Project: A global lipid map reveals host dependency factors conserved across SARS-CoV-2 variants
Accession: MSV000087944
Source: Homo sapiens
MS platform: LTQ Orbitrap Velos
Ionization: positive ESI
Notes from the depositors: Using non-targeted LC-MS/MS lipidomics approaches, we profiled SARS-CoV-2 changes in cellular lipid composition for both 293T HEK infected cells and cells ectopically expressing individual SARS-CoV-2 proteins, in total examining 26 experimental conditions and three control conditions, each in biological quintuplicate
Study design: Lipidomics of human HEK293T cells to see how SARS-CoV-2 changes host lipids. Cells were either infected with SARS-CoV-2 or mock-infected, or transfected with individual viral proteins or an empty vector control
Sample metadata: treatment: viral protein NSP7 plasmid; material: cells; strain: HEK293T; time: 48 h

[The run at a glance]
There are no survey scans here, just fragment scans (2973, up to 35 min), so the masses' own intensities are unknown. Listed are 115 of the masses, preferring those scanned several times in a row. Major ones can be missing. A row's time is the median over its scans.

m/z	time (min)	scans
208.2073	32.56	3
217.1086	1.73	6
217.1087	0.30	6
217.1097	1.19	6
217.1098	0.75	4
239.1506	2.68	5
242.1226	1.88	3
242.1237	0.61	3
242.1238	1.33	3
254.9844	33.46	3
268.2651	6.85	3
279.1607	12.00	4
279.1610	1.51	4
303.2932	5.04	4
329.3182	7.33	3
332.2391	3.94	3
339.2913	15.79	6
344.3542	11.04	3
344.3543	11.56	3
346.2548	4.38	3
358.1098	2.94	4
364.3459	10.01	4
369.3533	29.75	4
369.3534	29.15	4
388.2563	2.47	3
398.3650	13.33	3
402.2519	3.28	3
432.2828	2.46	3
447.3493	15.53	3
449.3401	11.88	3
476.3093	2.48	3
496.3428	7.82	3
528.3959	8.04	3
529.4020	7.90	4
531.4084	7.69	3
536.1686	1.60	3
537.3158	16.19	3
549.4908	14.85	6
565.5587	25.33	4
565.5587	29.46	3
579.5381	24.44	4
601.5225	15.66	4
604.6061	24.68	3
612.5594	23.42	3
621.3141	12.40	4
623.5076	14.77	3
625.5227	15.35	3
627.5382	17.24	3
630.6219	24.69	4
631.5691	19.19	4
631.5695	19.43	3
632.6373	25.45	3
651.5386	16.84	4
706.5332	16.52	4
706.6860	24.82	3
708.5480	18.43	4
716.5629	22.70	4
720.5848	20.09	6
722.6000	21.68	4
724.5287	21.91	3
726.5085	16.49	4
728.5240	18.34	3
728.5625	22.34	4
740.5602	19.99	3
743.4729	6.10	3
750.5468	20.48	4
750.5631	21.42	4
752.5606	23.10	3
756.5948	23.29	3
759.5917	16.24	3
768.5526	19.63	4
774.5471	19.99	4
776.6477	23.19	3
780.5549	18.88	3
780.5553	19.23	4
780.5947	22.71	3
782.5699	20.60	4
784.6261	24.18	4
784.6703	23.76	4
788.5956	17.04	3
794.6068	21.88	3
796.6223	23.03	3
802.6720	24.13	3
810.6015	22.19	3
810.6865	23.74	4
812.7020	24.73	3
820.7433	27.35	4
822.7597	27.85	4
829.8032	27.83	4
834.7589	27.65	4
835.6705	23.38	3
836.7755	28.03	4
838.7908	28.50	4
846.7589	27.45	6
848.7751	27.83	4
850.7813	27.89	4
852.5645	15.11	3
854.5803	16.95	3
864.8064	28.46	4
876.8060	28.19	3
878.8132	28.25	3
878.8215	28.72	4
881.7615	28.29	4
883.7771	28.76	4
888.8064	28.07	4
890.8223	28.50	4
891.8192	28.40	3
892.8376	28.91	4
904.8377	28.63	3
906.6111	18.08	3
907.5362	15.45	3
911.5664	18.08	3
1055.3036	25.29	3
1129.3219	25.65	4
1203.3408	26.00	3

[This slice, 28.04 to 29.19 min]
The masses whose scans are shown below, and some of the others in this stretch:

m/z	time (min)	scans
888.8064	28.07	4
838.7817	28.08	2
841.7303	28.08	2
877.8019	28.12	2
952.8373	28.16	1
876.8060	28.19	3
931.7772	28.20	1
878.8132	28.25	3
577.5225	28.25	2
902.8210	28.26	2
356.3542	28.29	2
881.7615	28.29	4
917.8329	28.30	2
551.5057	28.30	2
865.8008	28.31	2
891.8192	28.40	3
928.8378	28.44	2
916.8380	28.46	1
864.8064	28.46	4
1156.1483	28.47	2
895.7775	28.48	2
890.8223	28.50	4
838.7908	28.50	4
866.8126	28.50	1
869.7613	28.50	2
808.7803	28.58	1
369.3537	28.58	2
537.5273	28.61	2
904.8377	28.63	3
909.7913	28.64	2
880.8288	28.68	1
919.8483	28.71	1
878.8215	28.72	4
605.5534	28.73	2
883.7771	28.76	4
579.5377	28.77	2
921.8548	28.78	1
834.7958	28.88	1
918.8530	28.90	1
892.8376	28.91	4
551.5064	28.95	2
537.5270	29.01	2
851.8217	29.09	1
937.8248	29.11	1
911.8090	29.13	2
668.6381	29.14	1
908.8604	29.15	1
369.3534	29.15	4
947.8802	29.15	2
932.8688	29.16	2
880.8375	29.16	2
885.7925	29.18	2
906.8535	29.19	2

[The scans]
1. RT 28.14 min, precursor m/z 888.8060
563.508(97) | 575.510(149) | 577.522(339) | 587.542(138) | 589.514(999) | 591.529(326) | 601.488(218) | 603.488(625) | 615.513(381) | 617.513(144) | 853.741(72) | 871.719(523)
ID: Composition C56H106NO6+; not identified further.

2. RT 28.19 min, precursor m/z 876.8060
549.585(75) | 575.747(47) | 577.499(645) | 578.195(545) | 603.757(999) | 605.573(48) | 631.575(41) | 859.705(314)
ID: Tentative composition C55H106NO6+. Some main peaks are unassigned, so the spectrum may be mixed.

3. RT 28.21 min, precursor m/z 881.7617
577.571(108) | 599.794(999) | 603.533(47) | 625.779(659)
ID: Composition C55H102NaO6+; not identified further. A better scan would help confirm this. Some main peaks are unassigned, so the spectrum may be mixed.

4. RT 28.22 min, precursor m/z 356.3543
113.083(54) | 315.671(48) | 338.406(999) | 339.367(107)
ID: Composition C22H46NO2+; not identified further. Some main peaks are unassigned, so the spectrum may be mixed.

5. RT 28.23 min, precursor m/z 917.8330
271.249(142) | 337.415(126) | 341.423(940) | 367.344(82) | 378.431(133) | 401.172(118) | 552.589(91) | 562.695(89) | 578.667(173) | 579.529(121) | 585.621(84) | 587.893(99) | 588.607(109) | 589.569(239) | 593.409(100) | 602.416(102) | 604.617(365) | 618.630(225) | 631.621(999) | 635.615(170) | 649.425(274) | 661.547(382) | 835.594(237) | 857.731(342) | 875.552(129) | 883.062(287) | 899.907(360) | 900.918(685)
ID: Tentative composition C57H109N2O6+. This ion alone may not settle the call.

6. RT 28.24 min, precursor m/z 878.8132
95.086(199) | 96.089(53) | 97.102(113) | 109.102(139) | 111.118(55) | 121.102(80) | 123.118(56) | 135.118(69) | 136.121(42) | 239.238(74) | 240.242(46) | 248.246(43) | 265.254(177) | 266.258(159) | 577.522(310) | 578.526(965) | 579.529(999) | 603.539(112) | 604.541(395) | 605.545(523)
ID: Tentative composition C55H106NO6+. What was isolated is the M+2 isotope of that ion.

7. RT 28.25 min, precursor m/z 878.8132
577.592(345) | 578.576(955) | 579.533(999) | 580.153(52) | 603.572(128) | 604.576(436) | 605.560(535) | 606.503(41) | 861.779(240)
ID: Tentative composition C55H106NO6+. What was isolated is the M+2 isotope of that ion.

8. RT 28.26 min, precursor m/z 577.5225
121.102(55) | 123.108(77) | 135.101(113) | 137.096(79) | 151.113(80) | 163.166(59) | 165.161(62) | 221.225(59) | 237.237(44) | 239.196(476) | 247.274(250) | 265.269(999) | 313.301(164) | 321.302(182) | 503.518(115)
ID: Composition C37H69O4+; not identified further. A better scan would help confirm this. Some main peaks are unassigned, so the spectrum may be mixed.

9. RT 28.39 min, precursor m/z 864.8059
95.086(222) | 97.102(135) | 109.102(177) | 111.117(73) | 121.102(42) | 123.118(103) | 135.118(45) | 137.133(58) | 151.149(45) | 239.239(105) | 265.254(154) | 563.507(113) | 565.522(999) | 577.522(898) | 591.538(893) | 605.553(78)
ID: Lipid: TG 51:1 (C54H102O6, [M+NH4]+).
Peak assignments:
  m/z 95.086 C7H11+
  m/z 97.102 C7H13+
  m/z 109.102 C8H13+
  m/z 111.117 C8H15+
  m/z 121.102 C9H13+
  m/z 123.118 C9H15+
  m/z 135.118 C10H15+
  m/z 137.133 C10H17+
  m/z 151.149 C11H19+
  m/z 239.239 C16H31O+
  m/z 265.254 C18H33O+
  m/z 563.507 C36H67O4+
  m/z 565.522 C36H69O4+
  m/z 577.522 C37H69O4+
  m/z 591.538 C38H71O4+
  m/z 605.553 C39H73O4+

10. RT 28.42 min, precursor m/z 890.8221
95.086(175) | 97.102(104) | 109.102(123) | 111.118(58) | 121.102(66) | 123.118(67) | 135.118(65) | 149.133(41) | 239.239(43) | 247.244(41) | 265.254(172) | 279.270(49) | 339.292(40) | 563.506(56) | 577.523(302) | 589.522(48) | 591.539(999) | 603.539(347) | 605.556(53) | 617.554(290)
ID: triacylglycerol; TG 53:2; C56H104O6; [M+NH4]+.
Peak assignments:
  m/z 95.086 C7H11+
  m/z 97.102 C7H13+
  m/z 109.102 C8H13+
  m/z 111.118 C8H15+
  m/z 121.102 C9H13+
  m/z 123.118 C9H15+
  m/z 135.118 C10H15+
  m/z 149.133 C11H17+
  m/z 239.239 C16H31O+
  m/z 247.244 C18H31+
  m/z 265.254 C18H33O+
  m/z 279.270 C19H35O+
  m/z 339.292 C21H39O3+
  m/z 563.506 C36H67O4+
  m/z 577.523 C37H69O4+
  m/z 589.522 C38H69O4+
  m/z 591.539 C38H71O4+
  m/z 603.539 C39H71O4+
  m/z 617.554 C40H73O4+

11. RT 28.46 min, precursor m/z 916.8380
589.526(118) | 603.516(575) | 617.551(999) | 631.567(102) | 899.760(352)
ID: triacylglycerol; TG 55:3; C58H106O6; [M+NH4]+.

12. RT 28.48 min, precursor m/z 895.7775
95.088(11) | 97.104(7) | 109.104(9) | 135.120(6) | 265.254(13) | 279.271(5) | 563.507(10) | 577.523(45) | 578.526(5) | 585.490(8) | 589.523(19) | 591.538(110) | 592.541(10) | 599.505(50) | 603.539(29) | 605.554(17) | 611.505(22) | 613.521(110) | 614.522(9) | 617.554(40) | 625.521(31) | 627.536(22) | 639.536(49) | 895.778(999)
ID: Elutes with scan 10, and the two masses fit one molecule, C56H104O6, as [M+NH4]+ there and [M+Na]+ here. The ion is then C56H104NaO6+.
Peak assignments:
  m/z 265.254 C18H33O+
  m/z 279.271 C19H35O+
  m/z 563.507 C36H67O4+
  m/z 577.523 C37H69O4+
  m/z 589.523 C38H69O4+
  m/z 591.538 C38H71O4+
  m/z 599.505 C37H68NaO4+
  m/z 603.539 C39H71O4+
  m/z 611.505 C38H68NaO4+
  m/z 617.554 C40H73O4+
  m/z 625.521 C39H70NaO4+
  m/z 627.536 C39H72NaO4+
  m/z 639.536 C40H72NaO4+
  m/z 895.778 precursor

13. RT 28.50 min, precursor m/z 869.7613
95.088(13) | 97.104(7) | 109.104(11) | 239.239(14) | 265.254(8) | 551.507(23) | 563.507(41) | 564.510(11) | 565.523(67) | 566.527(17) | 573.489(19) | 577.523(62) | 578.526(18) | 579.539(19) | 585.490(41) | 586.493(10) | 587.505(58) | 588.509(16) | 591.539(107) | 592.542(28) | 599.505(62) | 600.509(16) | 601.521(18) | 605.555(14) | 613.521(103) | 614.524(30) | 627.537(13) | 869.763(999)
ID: Comes out with scan 9, and the two masses fit one molecule, C54H102O6, as [M+NH4]+ there and [M+Na]+ here. That would make the ion C54H102NaO6+.
Peak assignments:
  m/z 239.239 C16H31O+
  m/z 265.254 C18H33O+
  m/z 551.507 C35H67O4+
  m/z 563.507 C36H67O4+
  m/z 565.523 C36H69O4+
  m/z 577.523 C37H69O4+
  m/z 579.539 C37H71O4+
  m/z 585.490 C36H66NaO4+
  m/z 591.539 C38H71O4+
  m/z 599.505 C37H68NaO4+
  m/z 605.555 C39H73O4+
  m/z 613.521 C38H70NaO4+
  m/z 627.537 C39H72NaO4+
  m/z 869.763 precursor

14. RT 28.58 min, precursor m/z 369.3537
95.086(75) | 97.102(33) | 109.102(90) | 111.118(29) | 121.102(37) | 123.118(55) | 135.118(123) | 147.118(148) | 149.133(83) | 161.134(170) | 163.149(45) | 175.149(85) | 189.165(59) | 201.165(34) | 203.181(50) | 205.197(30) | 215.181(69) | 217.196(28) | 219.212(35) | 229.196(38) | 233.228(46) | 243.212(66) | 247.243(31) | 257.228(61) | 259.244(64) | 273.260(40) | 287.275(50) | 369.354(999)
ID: Composition C27H45+; not identified further. (p = 1.00). Class: Steroids and steroid derivatives.
Peak assignments:
  m/z 95.086 C7H11+
  m/z 97.102 C7H13+
  m/z 109.102 C8H13+
  m/z 111.118 C8H15+
  m/z 121.102 C9H13+
  m/z 123.118 C9H15+
  m/z 135.118 C10H15+
  m/z 147.118 C11H15+
  m/z 149.133 C11H17+
  m/z 161.134 C12H17+
  m/z 163.149 C12H19+
  m/z 175.149 C13H19+ (loss of C14H26)
  m/z 189.165 C14H21+ (loss of C13H24)
  m/z 201.165 C15H21+ (loss of C12H24)
  m/z 203.181 C15H23+ (loss of C12H22)
  m/z 205.197 C15H25+ (loss of C12H20)
  m/z 215.181 C16H23+ (loss of C11H22)
  m/z 217.196 C16H25+ (loss of C11H20)
  m/z 219.212 C16H27+ (loss of C11H18)
  m/z 229.196 C17H25+ (loss of C10H20)
  m/z 233.228 C17H29+ (loss of C10H16)
  m/z 243.212 C18H27+ (loss of C9H18)
  m/z 247.243 C18H31+ (loss of C9H14)
  m/z 257.228 C19H29+ (loss of C8H16)
  m/z 259.244 C19H31+ (loss of C8H14)
  m/z 273.260 C20H33+ (loss of C7H12)
  m/z 287.275 C21H35+ (loss of C6H10)
  m/z 369.354 precursor

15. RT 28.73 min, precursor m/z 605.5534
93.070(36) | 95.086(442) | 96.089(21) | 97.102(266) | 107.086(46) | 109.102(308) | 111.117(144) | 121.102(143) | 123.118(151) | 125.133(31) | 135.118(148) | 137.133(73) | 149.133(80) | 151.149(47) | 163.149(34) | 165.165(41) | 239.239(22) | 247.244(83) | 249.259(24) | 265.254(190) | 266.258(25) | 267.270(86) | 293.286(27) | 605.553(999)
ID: Composition C39H73O4+; not identified further. (p = 0.96).
Peak assignments:
  m/z 93.070 C7H9+
  m/z 95.086 C7H11+
  m/z 97.102 C7H13+
  m/z 107.086 C8H11+
  m/z 109.102 C8H13+
  m/z 111.117 C8H15+
  m/z 121.102 C9H13+
  m/z 123.118 C9H15+
  m/z 125.133 C9H17+
  m/z 135.118 C10H15+
  m/z 137.133 C10H17+
  m/z 149.133 C11H17+
  m/z 151.149 C11H19+
  m/z 163.149 C12H19+
  m/z 165.165 C12H21+
  m/z 239.239 C16H31O+
  m/z 247.244 C18H31+
  m/z 249.259 C18H33+
  m/z 265.254 C18H33O+
  m/z 267.270 C18H35O+
  m/z 293.286 C20H37O+
  m/z 605.553 precursor

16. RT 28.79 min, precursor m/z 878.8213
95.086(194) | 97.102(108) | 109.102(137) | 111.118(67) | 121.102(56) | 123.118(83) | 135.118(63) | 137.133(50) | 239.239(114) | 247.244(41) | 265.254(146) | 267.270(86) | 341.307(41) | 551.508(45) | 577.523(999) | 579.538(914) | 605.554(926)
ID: triacylglycerol; TG 52:1; C55H104O6; [M+NH4]+.
Peak assignments:
  m/z 95.086 C7H11+
  m/z 97.102 C7H13+
  m/z 109.102 C8H13+
  m/z 111.118 C8H15+
  m/z 121.102 C9H13+
  m/z 123.118 C9H15+
  m/z 135.118 C10H15+
  m/z 137.133 C10H17+
  m/z 239.239 C16H31O+
  m/z 247.244 C18H31+
  m/z 265.254 C18H33O+
  m/z 267.270 C18H35O+
  m/z 341.307 C21H41O3+
  m/z 551.508 C35H67O4+
  m/z 577.523 C37H69O4+
  m/z 579.538 C37H71O4+
  m/z 605.554 C39H73O4+

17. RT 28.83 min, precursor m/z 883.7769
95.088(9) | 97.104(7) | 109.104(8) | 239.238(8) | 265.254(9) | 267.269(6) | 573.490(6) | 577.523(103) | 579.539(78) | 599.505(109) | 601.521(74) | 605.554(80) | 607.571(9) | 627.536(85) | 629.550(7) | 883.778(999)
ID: Comes out with scan 16, and together they fit one molecule, C55H104O6, as [M+NH4]+ there and [M+Na]+ here. The ion is then C55H104NaO6+.
Peak assignments:
  m/z 239.238 C16H31O+
  m/z 265.254 C18H33O+
  m/z 267.269 C18H35O+
  m/z 577.523 C37H69O4+
  m/z 579.539 C37H71O4+
  m/z 599.505 C37H68NaO4+
  m/z 601.521 C37H70NaO4+
  m/z 605.554 C39H73O4+
  m/z 607.571 C39H75O4+
  m/z 627.536 C39H72NaO4+
  m/z 629.550 C39H74NaO4+
  m/z 883.778 precursor

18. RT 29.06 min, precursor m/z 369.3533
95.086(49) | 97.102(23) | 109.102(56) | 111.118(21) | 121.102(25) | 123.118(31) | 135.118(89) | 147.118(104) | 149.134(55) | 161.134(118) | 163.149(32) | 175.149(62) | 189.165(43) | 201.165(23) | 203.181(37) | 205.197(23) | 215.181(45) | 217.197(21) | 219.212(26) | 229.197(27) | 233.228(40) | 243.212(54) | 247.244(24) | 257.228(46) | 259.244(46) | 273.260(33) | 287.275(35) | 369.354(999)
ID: Composition C27H45+; not identified further. (p = 1.00). Class: Steroids and steroid derivatives.
Peak assignments:
  m/z 95.086 C7H11+
  m/z 97.102 C7H13+
  m/z 109.102 C8H13+
  m/z 111.118 C8H15+
  m/z 121.102 C9H13+
  m/z 123.118 C9H15+
  m/z 135.118 C10H15+
  m/z 147.118 C11H15+
  m/z 149.134 C11H17+
  m/z 161.134 C12H17+
  m/z 163.149 C12H19+
  m/z 175.149 C13H19+ (loss of C14H26)
  m/z 189.165 C14H21+ (loss of C13H24)
  m/z 201.165 C15H21+ (loss of C12H24)
  m/z 203.181 C15H23+ (loss of C12H22)
  m/z 205.197 C15H25+ (loss of C12H20)
  m/z 215.181 C16H23+ (loss of C11H22)
  m/z 217.197 C16H25+ (loss of C11H20)
  m/z 219.212 C16H27+ (loss of C11H18)
  m/z 229.197 C17H25+ (loss of C10H20)
  m/z 233.228 C17H29+ (loss of C10H16)
  m/z 243.212 C18H27+ (loss of C9H18)
  m/z 247.244 C18H31+ (loss of C9H14)
  m/z 257.228 C19H29+ (loss of C8H16)
  m/z 259.244 C19H31+ (loss of C8H14)
  m/z 273.260 C20H33+ (loss of C7H12)
  m/z 287.275 C21H35+ (loss of C6H10)
  m/z 369.354 precursor

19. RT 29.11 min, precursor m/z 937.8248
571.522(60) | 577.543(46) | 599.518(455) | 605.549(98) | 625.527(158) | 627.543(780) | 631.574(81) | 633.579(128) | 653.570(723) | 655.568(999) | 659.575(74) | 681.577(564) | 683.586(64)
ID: Composition C59H110NaO6+; not identified further. A better scan would help confirm this.

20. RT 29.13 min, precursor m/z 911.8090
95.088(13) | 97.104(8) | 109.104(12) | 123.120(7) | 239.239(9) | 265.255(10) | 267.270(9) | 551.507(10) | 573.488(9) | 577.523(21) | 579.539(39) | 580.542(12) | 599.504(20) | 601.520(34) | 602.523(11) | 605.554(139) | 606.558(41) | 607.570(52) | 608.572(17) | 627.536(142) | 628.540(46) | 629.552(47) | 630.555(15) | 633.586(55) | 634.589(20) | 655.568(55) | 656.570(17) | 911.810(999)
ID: Likely formula C57H108O6 ([M+Na]+, ion C57H108NaO6+). (p = 0.73).
Peak assignments:
  m/z 239.239 C16H31O+
  m/z 265.255 C18H33O+
  m/z 267.270 C18H35O+
  m/z 551.507 C35H67O4+
  m/z 573.488 C35H66NaO4+
  m/z 577.523 C37H69O4+
  m/z 579.539 C37H71O4+
  m/z 599.504 C37H68NaO4+
  m/z 601.520 C37H70NaO4+
  m/z 605.554 C39H73O4+
  m/z 607.570 C39H75O4+
  m/z 627.536 C39H72NaO4+
  m/z 629.552 C39H74NaO4+
  m/z 633.586 C41H77O4+
  m/z 655.568 C41H76NaO4+
  m/z 911.810 precursor

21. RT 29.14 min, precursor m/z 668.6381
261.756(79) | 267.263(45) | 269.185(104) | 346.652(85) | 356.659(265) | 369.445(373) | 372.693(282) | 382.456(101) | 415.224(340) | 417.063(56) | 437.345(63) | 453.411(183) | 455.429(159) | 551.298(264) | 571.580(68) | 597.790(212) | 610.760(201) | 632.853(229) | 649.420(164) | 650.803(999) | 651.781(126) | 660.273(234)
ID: Tentative composition C45H82NO2+. A better scan would help confirm this.

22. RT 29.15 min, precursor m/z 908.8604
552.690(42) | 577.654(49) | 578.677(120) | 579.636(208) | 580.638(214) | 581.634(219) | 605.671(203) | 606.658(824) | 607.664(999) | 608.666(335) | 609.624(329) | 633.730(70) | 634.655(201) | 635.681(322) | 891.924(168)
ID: Composition C57H112NO6+; not identified further. What was isolated is the M+2 isotope of that ion. (p = 0.91)

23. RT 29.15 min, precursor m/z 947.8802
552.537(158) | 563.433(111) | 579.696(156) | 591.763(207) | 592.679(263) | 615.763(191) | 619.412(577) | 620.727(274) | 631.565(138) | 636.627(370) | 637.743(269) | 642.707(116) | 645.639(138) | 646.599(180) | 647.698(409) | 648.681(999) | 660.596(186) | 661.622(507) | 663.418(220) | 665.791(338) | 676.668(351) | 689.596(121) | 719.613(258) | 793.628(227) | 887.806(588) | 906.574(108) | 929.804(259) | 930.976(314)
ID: Tentative composition C59H115N2O6+. This ion alone may not settle the call.

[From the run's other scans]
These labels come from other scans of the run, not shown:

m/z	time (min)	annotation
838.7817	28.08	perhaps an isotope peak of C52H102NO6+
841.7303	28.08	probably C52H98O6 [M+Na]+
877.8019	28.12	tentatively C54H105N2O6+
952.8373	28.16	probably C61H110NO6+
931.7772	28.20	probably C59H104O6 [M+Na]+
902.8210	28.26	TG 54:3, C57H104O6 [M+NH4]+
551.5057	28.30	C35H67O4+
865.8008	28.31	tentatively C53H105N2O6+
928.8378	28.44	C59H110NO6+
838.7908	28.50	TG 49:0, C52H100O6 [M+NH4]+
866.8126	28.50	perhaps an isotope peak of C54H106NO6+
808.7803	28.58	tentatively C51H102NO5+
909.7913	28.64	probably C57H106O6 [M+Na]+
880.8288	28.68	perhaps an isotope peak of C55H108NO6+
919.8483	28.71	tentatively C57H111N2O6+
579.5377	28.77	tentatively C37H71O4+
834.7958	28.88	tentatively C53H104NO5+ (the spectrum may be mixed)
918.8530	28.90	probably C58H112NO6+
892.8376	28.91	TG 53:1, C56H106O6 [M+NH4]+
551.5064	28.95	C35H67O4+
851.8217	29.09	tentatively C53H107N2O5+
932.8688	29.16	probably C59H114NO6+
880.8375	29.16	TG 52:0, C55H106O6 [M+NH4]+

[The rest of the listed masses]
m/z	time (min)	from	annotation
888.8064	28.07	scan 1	probably C56H106NO6+
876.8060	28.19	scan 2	tentatively C55H106NO6+ (the spectrum may be mixed)
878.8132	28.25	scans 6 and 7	perhaps an isotope peak of C55H106NO6+
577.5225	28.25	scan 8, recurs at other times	probably C37H69O4+ (the spectrum may be mixed) (perhaps background, or a peak's tail)
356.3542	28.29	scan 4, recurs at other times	probably C22H46NO2+ (the spectrum may be mixed) (perhaps background, or a peak's tail)
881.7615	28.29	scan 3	probably C55H102NaO6+ (the spectrum may be mixed)
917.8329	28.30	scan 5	tentatively C57H109N2O6+
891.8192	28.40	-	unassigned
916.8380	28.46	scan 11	TG 55:3, C58H106O6 [M+NH4]+
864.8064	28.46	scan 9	TG 51:1, C54H102O6 [M+NH4]+
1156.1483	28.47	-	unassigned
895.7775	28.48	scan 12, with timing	probably [M+Na]+ of the molecule that gives 890.8223 (TG 53:2)
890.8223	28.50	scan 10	TG 53:2, C56H104O6 [M+NH4]+
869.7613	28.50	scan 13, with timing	probably [M+Na]+ of the molecule that gives 864.8064 (TG 51:1)
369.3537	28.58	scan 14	C27H45+
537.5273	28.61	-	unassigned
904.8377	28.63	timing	probably [M+NH4]+ of the molecule that gives 909.7913 (C57H106O6)
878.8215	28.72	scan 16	TG 52:1, C55H104O6 [M+NH4]+
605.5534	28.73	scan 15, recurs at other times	C39H73O4+ (perhaps background, or a peak's tail)
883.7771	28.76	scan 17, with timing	probably [M+Na]+ of the molecule that gives 878.8215 (TG 52:1)
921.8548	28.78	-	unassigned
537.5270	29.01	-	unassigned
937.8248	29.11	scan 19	probably C59H110NaO6+
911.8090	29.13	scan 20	probably C57H108O6 [M+Na]+
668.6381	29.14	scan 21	tentatively C45H82NO2+
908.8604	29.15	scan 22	perhaps an isotope peak of C57H112NO6+
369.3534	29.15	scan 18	C27H45+
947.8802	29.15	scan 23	tentatively C59H115N2O6+
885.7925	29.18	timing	probably [M+Na]+ of the molecule that gives 880.8375 (TG 52:0)
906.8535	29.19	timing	probably [M+NH4]+ of the molecule that gives 911.8090 (C57H108O6)

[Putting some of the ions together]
- At 28.46 min, 2 masses probably come from one molecule, TG 51:1 (C54H102O6): 864.8064 [M+NH4]+ and 869.7613 [M+Na]+.
- At 28.50 min, 2 masses probably come from one molecule, TG 53:2 (C56H104O6): 890.8223 [M+NH4]+ and 895.7775 [M+Na]+.
- At 28.64 min, 2 masses probably come from one molecule, C57H106O6: 909.7913 [M+Na]+ and 904.8377 [M+NH4]+.
- At 28.72 min, 2 masses probably come from one molecule, TG 52:1 (C55H104O6): 878.8215 [M+NH4]+ and 883.7771 [M+Na]+.
- At 29.13 min, 2 masses probably come from one molecule, C57H108O6: 911.8090 [M+Na]+ and 906.8535 [M+NH4]+.
- At 29.16 min, 2 masses probably come from one molecule, TG 52:0 (C55H106O6): 880.8375 [M+NH4]+ and 885.7925 [M+Na]+.